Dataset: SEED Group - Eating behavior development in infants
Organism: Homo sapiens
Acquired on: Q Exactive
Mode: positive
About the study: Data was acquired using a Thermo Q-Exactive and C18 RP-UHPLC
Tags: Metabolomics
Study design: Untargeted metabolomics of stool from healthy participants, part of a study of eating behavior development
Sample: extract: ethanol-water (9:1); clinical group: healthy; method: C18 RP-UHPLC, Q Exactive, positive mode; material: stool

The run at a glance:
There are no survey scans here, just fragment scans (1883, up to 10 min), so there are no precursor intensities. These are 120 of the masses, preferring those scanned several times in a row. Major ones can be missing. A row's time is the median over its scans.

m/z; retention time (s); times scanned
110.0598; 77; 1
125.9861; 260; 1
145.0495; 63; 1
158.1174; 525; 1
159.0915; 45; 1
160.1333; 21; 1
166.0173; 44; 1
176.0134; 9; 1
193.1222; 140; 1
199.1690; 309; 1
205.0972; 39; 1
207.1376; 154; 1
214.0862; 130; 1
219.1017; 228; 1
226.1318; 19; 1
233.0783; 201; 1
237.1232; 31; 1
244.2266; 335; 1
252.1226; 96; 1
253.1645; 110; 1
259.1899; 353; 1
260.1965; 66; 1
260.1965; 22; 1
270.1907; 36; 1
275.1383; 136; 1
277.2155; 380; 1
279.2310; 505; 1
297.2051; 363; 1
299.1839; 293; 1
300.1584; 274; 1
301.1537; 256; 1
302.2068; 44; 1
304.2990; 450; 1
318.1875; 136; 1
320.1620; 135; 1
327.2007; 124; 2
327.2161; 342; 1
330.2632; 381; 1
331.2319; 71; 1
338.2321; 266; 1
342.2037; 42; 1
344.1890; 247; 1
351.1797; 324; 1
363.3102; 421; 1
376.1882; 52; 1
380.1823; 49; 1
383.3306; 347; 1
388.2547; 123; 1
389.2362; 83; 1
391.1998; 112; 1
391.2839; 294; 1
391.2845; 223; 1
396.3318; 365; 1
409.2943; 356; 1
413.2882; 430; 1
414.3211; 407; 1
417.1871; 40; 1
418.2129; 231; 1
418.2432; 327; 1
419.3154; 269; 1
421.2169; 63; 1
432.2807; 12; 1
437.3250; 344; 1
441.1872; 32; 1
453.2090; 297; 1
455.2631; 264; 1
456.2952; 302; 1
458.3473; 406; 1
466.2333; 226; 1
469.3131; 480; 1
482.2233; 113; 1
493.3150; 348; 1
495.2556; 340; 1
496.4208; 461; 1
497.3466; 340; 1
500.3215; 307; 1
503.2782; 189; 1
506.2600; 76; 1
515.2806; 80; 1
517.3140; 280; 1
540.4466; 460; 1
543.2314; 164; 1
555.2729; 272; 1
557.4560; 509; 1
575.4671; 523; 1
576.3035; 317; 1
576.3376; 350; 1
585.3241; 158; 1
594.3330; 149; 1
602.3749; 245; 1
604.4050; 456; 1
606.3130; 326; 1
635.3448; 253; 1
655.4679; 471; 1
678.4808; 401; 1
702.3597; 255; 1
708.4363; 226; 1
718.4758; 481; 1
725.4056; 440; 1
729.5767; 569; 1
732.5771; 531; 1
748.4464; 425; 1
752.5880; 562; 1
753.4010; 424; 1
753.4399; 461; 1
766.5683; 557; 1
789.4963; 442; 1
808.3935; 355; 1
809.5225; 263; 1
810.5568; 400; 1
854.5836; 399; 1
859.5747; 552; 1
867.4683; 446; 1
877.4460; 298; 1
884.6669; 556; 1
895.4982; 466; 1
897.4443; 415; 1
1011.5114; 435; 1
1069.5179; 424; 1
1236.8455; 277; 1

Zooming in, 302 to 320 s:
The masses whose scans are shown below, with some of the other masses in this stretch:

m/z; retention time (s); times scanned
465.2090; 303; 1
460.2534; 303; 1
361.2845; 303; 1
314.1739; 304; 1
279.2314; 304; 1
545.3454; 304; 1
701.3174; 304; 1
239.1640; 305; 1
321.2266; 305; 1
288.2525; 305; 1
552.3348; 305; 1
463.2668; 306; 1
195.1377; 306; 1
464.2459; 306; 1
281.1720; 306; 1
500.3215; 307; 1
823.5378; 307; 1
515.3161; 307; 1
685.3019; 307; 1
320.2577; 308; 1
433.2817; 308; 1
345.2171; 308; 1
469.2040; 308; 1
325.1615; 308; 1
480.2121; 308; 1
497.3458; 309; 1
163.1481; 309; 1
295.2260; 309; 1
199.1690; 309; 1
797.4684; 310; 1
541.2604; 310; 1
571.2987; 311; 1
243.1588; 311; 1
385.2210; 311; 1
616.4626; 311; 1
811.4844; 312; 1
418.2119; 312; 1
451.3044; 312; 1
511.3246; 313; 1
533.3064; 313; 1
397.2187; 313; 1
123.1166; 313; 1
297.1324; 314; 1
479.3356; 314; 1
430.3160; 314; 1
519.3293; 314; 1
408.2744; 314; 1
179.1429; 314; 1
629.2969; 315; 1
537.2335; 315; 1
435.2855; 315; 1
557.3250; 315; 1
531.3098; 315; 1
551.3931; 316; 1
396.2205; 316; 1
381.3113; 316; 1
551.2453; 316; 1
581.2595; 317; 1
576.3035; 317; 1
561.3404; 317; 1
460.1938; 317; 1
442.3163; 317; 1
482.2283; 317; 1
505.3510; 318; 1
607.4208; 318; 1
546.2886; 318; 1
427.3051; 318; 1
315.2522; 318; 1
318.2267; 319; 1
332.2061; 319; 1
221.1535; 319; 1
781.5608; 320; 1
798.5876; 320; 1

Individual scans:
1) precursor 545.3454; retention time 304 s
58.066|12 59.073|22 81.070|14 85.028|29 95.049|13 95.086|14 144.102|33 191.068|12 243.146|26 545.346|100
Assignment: C30H50NaO7+; most likely C30H50O7 as [M+Na]+. No structure assigned. This scan alone may not settle the call.
Peak formulas, by exact mass:
81.070 C6H9+
85.028 C4H5O2+
95.049 C6H7O+
95.086 C7H11+
191.068 C9H12NaO3+
545.346 C30H50NaO7+ precursor

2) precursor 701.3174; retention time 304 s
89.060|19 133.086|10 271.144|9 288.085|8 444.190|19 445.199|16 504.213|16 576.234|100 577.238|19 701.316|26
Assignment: By mass alone: 133.086 C6H13O3+, 89.060 C4H9O2+.

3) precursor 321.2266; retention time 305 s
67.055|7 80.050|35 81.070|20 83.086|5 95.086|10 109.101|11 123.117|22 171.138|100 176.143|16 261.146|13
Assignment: Ion formula probably C16H33O6+.
Peak formulas, by exact mass:
67.055 C5H7+
81.070 C6H9+
83.086 C6H11+
95.086 C7H11+
109.101 C8H13+
123.117 C9H15+
171.138 C10H19O2+
Possible structures for C16H32O6 [M+H]+ (probability):
CCCCC(CC)C(=O)OCCOCCOCCOCCO: 38%
2-[2-[2-(2-hydroxyethoxy)ethoxy]ethoxy]ethyl octanoate, CCCCCCCC(=O)OCCOCCOCCOCCO: 7%
none of these: 55%

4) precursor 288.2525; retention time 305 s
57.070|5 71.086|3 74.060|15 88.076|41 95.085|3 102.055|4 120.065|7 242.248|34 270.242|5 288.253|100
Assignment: C16H34NO3+; most likely C16H33NO3 as [M+H]+. No structure assigned. Likely class: Carboxylic acids and derivatives.
Peak formulas, by exact mass:
57.070 C4H9+
71.086 C5H11+
74.060 C3H8NO+
88.076 C4H10NO+
95.085 C7H11+
102.055 C4H8NO2+
120.065 C4H10NO3+
242.248 C15H32NO+ loss of CH2O2
270.242 C16H32NO2+ loss of H2O
288.253 C16H34NO3+ precursor
Possible structures for C16H33NO3 [M+H]+ (probability):
2-[dodecyl(2-hydroxyethyl)amino]acetic acid, CCCCCCCCCCCCN(CCO)CC(=O)O: 25%
none of these: 75%

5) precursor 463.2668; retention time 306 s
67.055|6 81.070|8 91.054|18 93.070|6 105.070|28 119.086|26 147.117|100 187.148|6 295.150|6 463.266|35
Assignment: Ion formula probably C24H40NaO7+. Another ion of the same compound would help confirm this.
Peak formulas, by exact mass:
67.055 C5H7+
81.070 C6H9+
91.054 C7H7+
93.070 C7H9+
105.070 C8H9+
119.086 C9H11+
147.117 C11H15+
187.148 C14H19+
295.150 C14H24NaO5+
463.266 C24H40NaO7+ precursor

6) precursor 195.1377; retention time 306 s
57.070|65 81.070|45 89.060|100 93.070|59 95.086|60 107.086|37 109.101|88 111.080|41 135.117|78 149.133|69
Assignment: Losses from the precursor: CH2O2 to 149.133, C2H4O2 to 135.117. By mass alone: 149.133 C11H17+, 135.117 C10H15+, 109.101 C8H13+, 107.086 C8H11+, 95.086 C7H11+, 93.070 C7H9+, 89.060 C4H9O2+, 81.070 C6H9+, 57.070 C4H9+.

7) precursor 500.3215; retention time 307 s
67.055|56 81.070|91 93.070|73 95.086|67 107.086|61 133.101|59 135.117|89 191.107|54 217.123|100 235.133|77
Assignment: Ion formula probably C26H46NO8+.
Peak formulas, by exact mass:
67.055 C5H7+
81.070 C6H9+
93.070 C7H9+
95.086 C7H11+
107.086 C8H11+
133.101 C10H13+
135.117 C10H15+
191.107 C12H15O2+
217.123 C14H17O2+
235.133 C14H19O3+

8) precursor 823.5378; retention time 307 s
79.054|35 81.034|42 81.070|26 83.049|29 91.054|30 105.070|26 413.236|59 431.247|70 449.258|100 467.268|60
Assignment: By mass alone: 105.070 C8H9+, 91.054 C7H7+, 83.049 C5H7O+, 81.070 C6H9+, 81.034 C5H5O+, 79.054 C6H7+.

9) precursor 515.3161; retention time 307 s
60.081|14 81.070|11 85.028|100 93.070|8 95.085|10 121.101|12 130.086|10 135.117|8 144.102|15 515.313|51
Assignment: By mass alone: 135.117 C10H15+, 95.085 C7H11+, 93.070 C7H9+, 85.028 C4H5O2+, 81.070 C6H9+, 60.081 C3H10N+.

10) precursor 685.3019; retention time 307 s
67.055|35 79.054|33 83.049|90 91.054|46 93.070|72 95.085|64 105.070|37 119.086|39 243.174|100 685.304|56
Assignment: Tentative formulas, best first: C28H49N2O17+, score 0.28; C33H49O15+, score 0.11. By mass alone: 119.086 C9H11+, 105.070 C8H9+, 95.085 C7H11+, 93.070 C7H9+, 91.054 C7H7+, 83.049 C5H7O+, 79.054 C6H7+, 67.055 C5H7+.

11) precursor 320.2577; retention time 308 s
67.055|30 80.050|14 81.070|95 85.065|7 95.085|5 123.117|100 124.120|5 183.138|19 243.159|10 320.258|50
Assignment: [M]+ of C20H34NO2; a weak lead is 15-pyridin-1-ium-1-ylpentadecanoic acid, O=C(O)CCCCCCCCCCCCCC[n+]1ccccc1 or something close to it.
Peak formulas, by exact mass:
67.055 C5H7+
80.050 C5H6N+
81.070 C6H9+
85.065 C5H9O+
95.085 C7H11+
123.117 C9H15+
183.138 C11H19O2+
320.258 C20H34NO2+ precursor

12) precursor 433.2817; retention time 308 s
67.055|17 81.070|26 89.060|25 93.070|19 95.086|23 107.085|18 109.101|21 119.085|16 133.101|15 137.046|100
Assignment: Ion formula probably C23H37N4O4+. This scan alone may not settle the call.
Peak formulas, by exact mass:
67.055 C5H7+
81.070 C6H9+
93.070 C7H9+
95.086 C7H11+
107.085 C8H11+
109.101 C8H13+
119.085 C9H11+
133.101 C10H13+
137.046 C5H5N4O+

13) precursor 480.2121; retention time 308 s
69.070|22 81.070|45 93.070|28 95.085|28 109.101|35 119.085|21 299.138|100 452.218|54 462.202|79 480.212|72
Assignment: Ion formula probably C26H30N3O6+.
Peak formulas, by exact mass:
69.070 C5H9+
81.070 C6H9+
93.070 C7H9+
95.085 C7H11+
109.101 C8H13+
119.085 C9H11+
299.138 C17H19N2O3+
452.218 C25H30N3O5+ loss of CO
462.202 C26H28N3O5+ loss of H2O
480.212 C26H30N3O6+ precursor
Possible structures for C26H29N3O6 [M+H]+ (probability):
C=CC1=C(C)C(=Cc2[nH]c(Cc3[nH]c(C=O)c(C)c3CCC(=O)O)c(CCC(=O)O)c2C)NC1=O: 5%
C=CC1=C(C)C(=O)NC1=Cc1[nH]c(Cc2[nH]c(C=O)c(C)c2CCC(=O)O)c(CCC(=O)O)c1C: 5%
none of these: 90%

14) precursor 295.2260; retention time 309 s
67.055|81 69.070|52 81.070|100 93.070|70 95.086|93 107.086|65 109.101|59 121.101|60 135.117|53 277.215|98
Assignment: Losses from the precursor: H2O to 277.215. By mass alone: 135.117 C10H15+, 109.101 C8H13+, 107.086 C8H11+, 95.086 C7H11+, 93.070 C7H9+, 81.070 C6H9+, 69.070 C5H9+, 67.055 C5H7+.

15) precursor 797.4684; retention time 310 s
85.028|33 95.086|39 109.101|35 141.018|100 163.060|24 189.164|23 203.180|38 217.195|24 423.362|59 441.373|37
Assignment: [M+H]+ of C42H68O14; a weak lead is Soyasaponin III, CC1(C)CC(O)C2(C)CCC3(C)C(=CCC4C5(C)CCC(OC6OC(C(=O)O)C(O)C(O)C6OC6OC(CO)C(O)C(O)C6O)C(C)(CO)C5CCC43C)C2C1 or something close to it.
Peak formulas, by exact mass:
85.028 C4H5O2+
95.086 C7H11+
109.101 C8H13+
141.018 C6H5O4+
163.060 C6H11O5+
189.164 C14H21+
203.180 C15H23+
217.195 C16H25+
423.362 C30H47O+
441.373 C30H49O2+
Possible structures for C42H68O14 [M+H]+ (probability):
Soyasaponin III, CC1(C)CC(O)C2(C)CCC3(C)C(=CCC4C5(C)CCC(OC6OC(C(=O)O)C(O)C(O)C6OC6OC(CO)C(O)C(O)C6O)C(C)(CO)C5CCC43C)C2C1: 29%
none of these: 71%

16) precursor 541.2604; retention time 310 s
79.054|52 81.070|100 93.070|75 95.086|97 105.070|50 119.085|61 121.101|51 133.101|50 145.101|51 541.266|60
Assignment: Tentative formulas, best first: C22H41N2O13+, score 0.14; C31H41O6S+, score 0.14. By mass alone: 145.101 C11H13+, 133.101 C10H13+, 119.085 C9H11+, 105.070 C8H9+, 95.086 C7H11+, 93.070 C7H9+, 81.070 C6H9+, 79.054 C6H7+.

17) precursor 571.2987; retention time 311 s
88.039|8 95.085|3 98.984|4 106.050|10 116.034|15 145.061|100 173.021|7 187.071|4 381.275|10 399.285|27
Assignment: Ion formula probably C24H48N2O11P+. Likely class: Carboxylic acids and derivatives.
Peak formulas, by exact mass:
88.039 C3H6NO2+
106.050 C3H8NO3+
116.034 C4H6NO3+
145.061 C5H9N2O3+
173.021 C3H10O6P+
187.071 C7H11N2O4+

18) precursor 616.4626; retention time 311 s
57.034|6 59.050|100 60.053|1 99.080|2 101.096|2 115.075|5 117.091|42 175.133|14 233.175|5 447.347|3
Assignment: [M+NH4]+ of C30H62O11, probably PPG (10), CC(O)COC(C)COC(C)COC(C)COC(C)COC(C)COC(C)COC(C)COC(C)COC(C)CO. Likely class: Organooxygen compounds.
Peak formulas, by exact mass:
57.034 C3H5O+
59.050 C3H7O+
115.075 C6H11O2+
117.091 C6H13O2+
175.133 C9H19O3+
233.175 C12H25O4+
Possible structures for C30H62O11 [M+NH4]+ (probability):
PPG (10), CC(O)COC(C)COC(C)COC(C)COC(C)COC(C)COC(C)COC(C)COC(C)COC(C)CO: 81%
CC(O)COC(C)COC(C)COC(C)COC(C)COCC(C)OCC(C)OCC(C)OCC(C)OCC(C)O: 6%
none of these: 13%

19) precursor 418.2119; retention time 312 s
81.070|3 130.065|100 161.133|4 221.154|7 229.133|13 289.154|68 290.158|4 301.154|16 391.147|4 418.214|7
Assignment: C25H28N3O3+; most likely C25H27N3O3 as [M+H]+. No structure assigned.
Peak formulas, by exact mass:
130.065 C9H8N+
161.133 C12H17+
221.154 C14H21O2+
229.133 C14H17N2O+
289.154 C16H21N2O3+
301.154 C17H21N2O3+
418.214 C25H28N3O3+ precursor

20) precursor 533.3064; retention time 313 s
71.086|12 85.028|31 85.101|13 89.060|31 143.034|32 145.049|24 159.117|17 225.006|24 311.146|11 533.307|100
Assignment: By mass alone: 159.117 C12H15+, 89.060 C4H9O2+, 85.101 C6H13+, 85.028 C4H5O2+, 71.086 C5H11+.

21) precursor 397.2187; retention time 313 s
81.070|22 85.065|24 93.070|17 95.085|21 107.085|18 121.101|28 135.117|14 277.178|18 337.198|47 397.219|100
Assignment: Losses from the precursor: C2H4O2 to 337.198. By mass alone: 135.117 C10H15+, 107.085 C8H11+, 95.085 C7H11+, 93.070 C7H9+, 81.070 C6H9+.

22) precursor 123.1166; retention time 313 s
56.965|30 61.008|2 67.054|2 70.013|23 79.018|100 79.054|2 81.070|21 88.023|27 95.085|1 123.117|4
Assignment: Ion formula probably C9H15+. Much of the strong signal is not assigned to this ion.

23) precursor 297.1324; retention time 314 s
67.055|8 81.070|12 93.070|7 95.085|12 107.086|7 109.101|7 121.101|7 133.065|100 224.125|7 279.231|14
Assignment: C15H21O6+; most likely C15H20O6 as [M+H]+. No structure assigned.
Peak formulas, by exact mass:
67.055 C5H7+
81.070 C6H9+
93.070 C7H9+
95.085 C7H11+
107.086 C8H11+
109.101 C8H13+
133.065 C9H9O+

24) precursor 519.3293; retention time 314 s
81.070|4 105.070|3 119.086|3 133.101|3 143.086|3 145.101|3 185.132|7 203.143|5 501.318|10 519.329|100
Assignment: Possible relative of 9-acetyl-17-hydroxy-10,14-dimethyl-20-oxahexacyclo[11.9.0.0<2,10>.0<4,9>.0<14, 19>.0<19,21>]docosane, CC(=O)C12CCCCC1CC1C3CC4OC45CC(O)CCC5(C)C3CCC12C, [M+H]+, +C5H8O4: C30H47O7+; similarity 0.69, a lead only. Tentative formulas, best first: C30H47O7+, score 0.78. Top candidate: [M+H]+ of C30H46O7. Under C30H47O7+: assigned ions: 501.318 C30H45O6+, 203.143 C14H19O+, 185.132 C14H17+, 145.101 C11H13+, 143.086 C11H11+, 133.101 C10H13+, 119.086 C9H11+, 105.070 C8H9+, 81.070 C6H9+. Losses from the precursor: H2O to 501.318.

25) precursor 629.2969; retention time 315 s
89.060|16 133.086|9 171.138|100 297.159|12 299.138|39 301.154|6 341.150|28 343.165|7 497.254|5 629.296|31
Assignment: By mass alone: 89.060 C4H9O2+.

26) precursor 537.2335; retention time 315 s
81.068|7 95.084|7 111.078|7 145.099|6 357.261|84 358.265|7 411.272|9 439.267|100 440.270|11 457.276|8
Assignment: C22H42NaO11S+; most likely C22H42O11S as [M+Na]+. No structure assigned. Likely class: Fatty Acyls.
Peak formulas, by exact mass:
111.078 C5H12NaO+
357.261 C18H38NaO5+
411.272 C21H40NaO6+
439.267 C22H40NaO7+ loss of H2O4S
457.276 C22H42NaO8+ loss of SO3
Possible structures for C22H42O11S [M+Na]+ (probability):
CCCCCCCCCCOCCOCCOCCOCCOC(=O)CC(C(=O)O)S(=O)(=O)O (in silico): 10%
CCCCCCCCCCOCCOCCOCCOCCOC(=O)C(CC(=O)O)S(=O)(=O)O (in silico): 6%
O=C(CC(C(=O)O)S(=O)(=O)O)OCCCCCCCCCCCCOCCOCCOCCO: 4%
none of these: 80%

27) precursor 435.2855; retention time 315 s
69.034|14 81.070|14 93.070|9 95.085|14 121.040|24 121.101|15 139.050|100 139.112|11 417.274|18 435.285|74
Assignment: C24H39N2O5+; most likely C24H38N2O5 as [M+H]+. No structure assigned.
Peak formulas, by exact mass:
69.034 C4H5O+
81.070 C6H9+
93.070 C7H9+
95.085 C7H11+
121.040 C6H5N2O+
139.050 C6H7N2O2+
139.112 C9H15O+
417.274 C24H37N2O4+ loss of H2O
435.285 C24H39N2O5+ precursor

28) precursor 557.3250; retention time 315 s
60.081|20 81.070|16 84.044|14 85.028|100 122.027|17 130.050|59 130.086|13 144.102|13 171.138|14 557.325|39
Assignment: Tentative formulas, best first: C28H49N2O7S+, score 0.09. By mass alone: 130.050 C5H8NO3+, 85.028 C4H5O2+, 84.044 C4H6NO+, 81.070 C6H9+, 60.081 C3H10N+.

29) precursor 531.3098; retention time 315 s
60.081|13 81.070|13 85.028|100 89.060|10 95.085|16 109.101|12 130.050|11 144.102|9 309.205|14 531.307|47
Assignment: Tentative formulas, best first: C26H47N2O7S+, score 0.33. By mass alone: 130.050 C5H8NO3+, 109.101 C8H13+, 95.085 C7H11+, 89.060 C4H9O2+, 85.028 C4H5O2+, 81.070 C6H9+, 60.081 C3H10N+.

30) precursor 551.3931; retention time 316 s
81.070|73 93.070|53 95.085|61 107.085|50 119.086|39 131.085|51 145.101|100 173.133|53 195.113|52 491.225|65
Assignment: C32H55O7+; most likely C32H54O7 as [M+H]+. No structure assigned.
Peak formulas, by exact mass:
81.070 C6H9+
93.070 C7H9+
95.085 C7H11+
107.085 C8H11+
119.086 C9H11+
131.085 C10H11+
145.101 C11H13+
173.133 C13H17+

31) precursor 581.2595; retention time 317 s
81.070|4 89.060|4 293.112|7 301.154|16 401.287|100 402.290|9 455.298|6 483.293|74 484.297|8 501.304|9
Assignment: Ion formula probably C24H46NaO12S+.
Peak formulas, by exact mass:
89.060 C4H9O2+
455.298 C23H44NaO7+
483.293 C24H44NaO8+ loss of H2O4S
501.304 C24H46NaO9+ loss of SO3

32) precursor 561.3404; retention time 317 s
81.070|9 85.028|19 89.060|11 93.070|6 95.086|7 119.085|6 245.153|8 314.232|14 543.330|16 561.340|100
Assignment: Tentative formulas, best first: C27H49N2O10+, score 0.11. Losses from the precursor: H2O to 543.330. By mass alone: 119.085 C9H11+, 95.086 C7H11+, 93.070 C7H9+, 89.060 C4H9O2+, 85.028 C4H5O2+, 81.070 C6H9+.

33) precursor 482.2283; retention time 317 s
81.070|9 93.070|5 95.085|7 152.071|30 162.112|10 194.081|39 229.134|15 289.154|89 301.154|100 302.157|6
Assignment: C26H32N3O6+; most likely C26H31N3O6 as [M+H]+. No structure assigned. This scan alone may not settle the call.
Peak formulas, by exact mass:
81.070 C6H9+
93.070 C7H9+
95.085 C7H11+
152.071 C8H10NO2+
162.112 C7H16NO3+
194.081 C10H12NO3+
229.134 C14H17N2O+
289.154 C16H21N2O3+
301.154 C17H21N2O3+

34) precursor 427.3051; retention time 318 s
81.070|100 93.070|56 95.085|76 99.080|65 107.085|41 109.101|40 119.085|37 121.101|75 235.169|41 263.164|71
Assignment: C24H43O6+; most likely C24H42O6 as [M+H]+. No structure assigned.
Peak formulas, by exact mass:
81.070 C6H9+
93.070 C7H9+
95.085 C7H11+
99.080 C6H11O+
107.085 C8H11+
109.101 C8H13+
119.085 C9H11+
235.169 C15H23O2+

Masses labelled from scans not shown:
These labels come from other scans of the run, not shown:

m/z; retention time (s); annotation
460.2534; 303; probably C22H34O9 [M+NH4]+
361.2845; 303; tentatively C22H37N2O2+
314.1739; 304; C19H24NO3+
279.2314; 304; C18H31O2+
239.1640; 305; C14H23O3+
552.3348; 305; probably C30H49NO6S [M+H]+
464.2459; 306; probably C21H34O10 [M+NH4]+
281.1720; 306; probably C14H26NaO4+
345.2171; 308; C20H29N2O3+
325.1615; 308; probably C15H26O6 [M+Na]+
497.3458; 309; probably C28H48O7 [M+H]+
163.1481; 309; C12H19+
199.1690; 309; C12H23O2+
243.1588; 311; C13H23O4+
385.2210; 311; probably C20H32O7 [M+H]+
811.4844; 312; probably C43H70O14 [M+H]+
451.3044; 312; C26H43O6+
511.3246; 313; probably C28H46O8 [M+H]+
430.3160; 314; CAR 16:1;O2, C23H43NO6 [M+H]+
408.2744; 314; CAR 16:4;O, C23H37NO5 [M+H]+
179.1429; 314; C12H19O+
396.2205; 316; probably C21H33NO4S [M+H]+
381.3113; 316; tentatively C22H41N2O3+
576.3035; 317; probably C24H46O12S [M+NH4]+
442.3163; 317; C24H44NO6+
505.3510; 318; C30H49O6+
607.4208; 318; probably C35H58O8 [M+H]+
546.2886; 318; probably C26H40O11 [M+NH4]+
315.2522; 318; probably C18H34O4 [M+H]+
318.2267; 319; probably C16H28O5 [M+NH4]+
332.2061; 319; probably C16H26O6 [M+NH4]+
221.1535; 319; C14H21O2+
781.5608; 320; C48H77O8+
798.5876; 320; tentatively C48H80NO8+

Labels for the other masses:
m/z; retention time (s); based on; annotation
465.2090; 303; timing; probably [M+Na]+ of the molecule that gives 460.2534 (C22H34O9)
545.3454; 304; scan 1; probably C30H50O7 [M+Na]+
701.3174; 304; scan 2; unlabelled
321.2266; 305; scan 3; tentatively C16H33O6+
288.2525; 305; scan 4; probably C16H33NO3 [M+H]+
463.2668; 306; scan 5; tentatively C24H40NaO7+
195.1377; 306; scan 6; unlabelled
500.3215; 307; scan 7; tentatively C26H46NO8+
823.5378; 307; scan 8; unlabelled
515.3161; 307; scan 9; unlabelled
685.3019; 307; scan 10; unlabelled
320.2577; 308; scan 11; tentatively 15-pyridin-1-ium-1-ylpentadecanoic acid or an isomer, C20H34NO2 [M]+
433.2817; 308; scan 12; tentatively C23H37N4O4+
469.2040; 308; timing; probably [M+Na]+ of the molecule that gives 464.2459 (C21H34O10)
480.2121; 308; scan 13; tentatively C26H30N3O6+
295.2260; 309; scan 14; unlabelled
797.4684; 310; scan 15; tentatively Soyasaponin III or an isomer, C42H68O14 [M+H]+
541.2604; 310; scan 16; unlabelled
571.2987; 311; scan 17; tentatively C24H48N2O11P+
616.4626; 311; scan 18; likely PPG (10), C30H62O11 [M+NH4]+, usually a lab contaminant
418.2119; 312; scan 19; probably C25H27N3O3 [M+H]+
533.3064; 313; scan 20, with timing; probably [M+Na]+ of the molecule that gives 511.3246 (C28H46O8)
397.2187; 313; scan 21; unlabelled
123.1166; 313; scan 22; tentatively C9H15+ (the spectrum may be mixed)
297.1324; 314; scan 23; probably C15H20O6 [M+H]+
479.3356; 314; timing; probably [M+H-H2O]+ of the molecule that gives 497.3458 (C28H48O7)
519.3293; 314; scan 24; unlabelled
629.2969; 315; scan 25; unlabelled
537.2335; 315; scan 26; probably C22H42O11S [M+Na]+
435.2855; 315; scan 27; probably C24H38N2O5 [M+H]+
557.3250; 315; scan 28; unlabelled
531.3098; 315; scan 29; unlabelled
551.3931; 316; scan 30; probably C32H54O7 [M+H]+
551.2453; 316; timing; probably [M+Na]+ of the molecule that gives 546.2886 (C26H40O11)
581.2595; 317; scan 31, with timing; probably [M+Na]+ of the molecule that gives 576.3035 (C24H46O12S)
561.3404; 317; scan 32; unlabelled
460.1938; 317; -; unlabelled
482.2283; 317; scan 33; probably C26H31N3O6 [M+H]+
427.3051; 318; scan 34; probably C24H42O6 [M+H]+

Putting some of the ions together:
- At 303 s, 2 masses probably come from one molecule, C22H34O9: 460.2534 [M+NH4]+ and 465.2090 [M+Na]+.
- At 306 s, 2 masses probably come from one molecule, C21H34O10: 464.2459 [M+NH4]+ and 469.2040 [M+Na]+.
- At 309 s, 2 masses probably come from one molecule, C28H48O7: 497.3458 [M+H]+ and 479.3356 [M+H-H2O]+.
- At 313 s, 2 masses probably come from one molecule, C28H46O8: 511.3246 [M+H]+ and 533.3064 [M+Na]+.
- At 317 s, 2 masses probably come from one molecule, C24H46O12S: 576.3035 [M+NH4]+ and 581.2595 [M+Na]+.
- At 318 s, 2 masses probably come from one molecule, C26H40O11: 546.2886 [M+NH4]+ and 551.2453 [M+Na]+.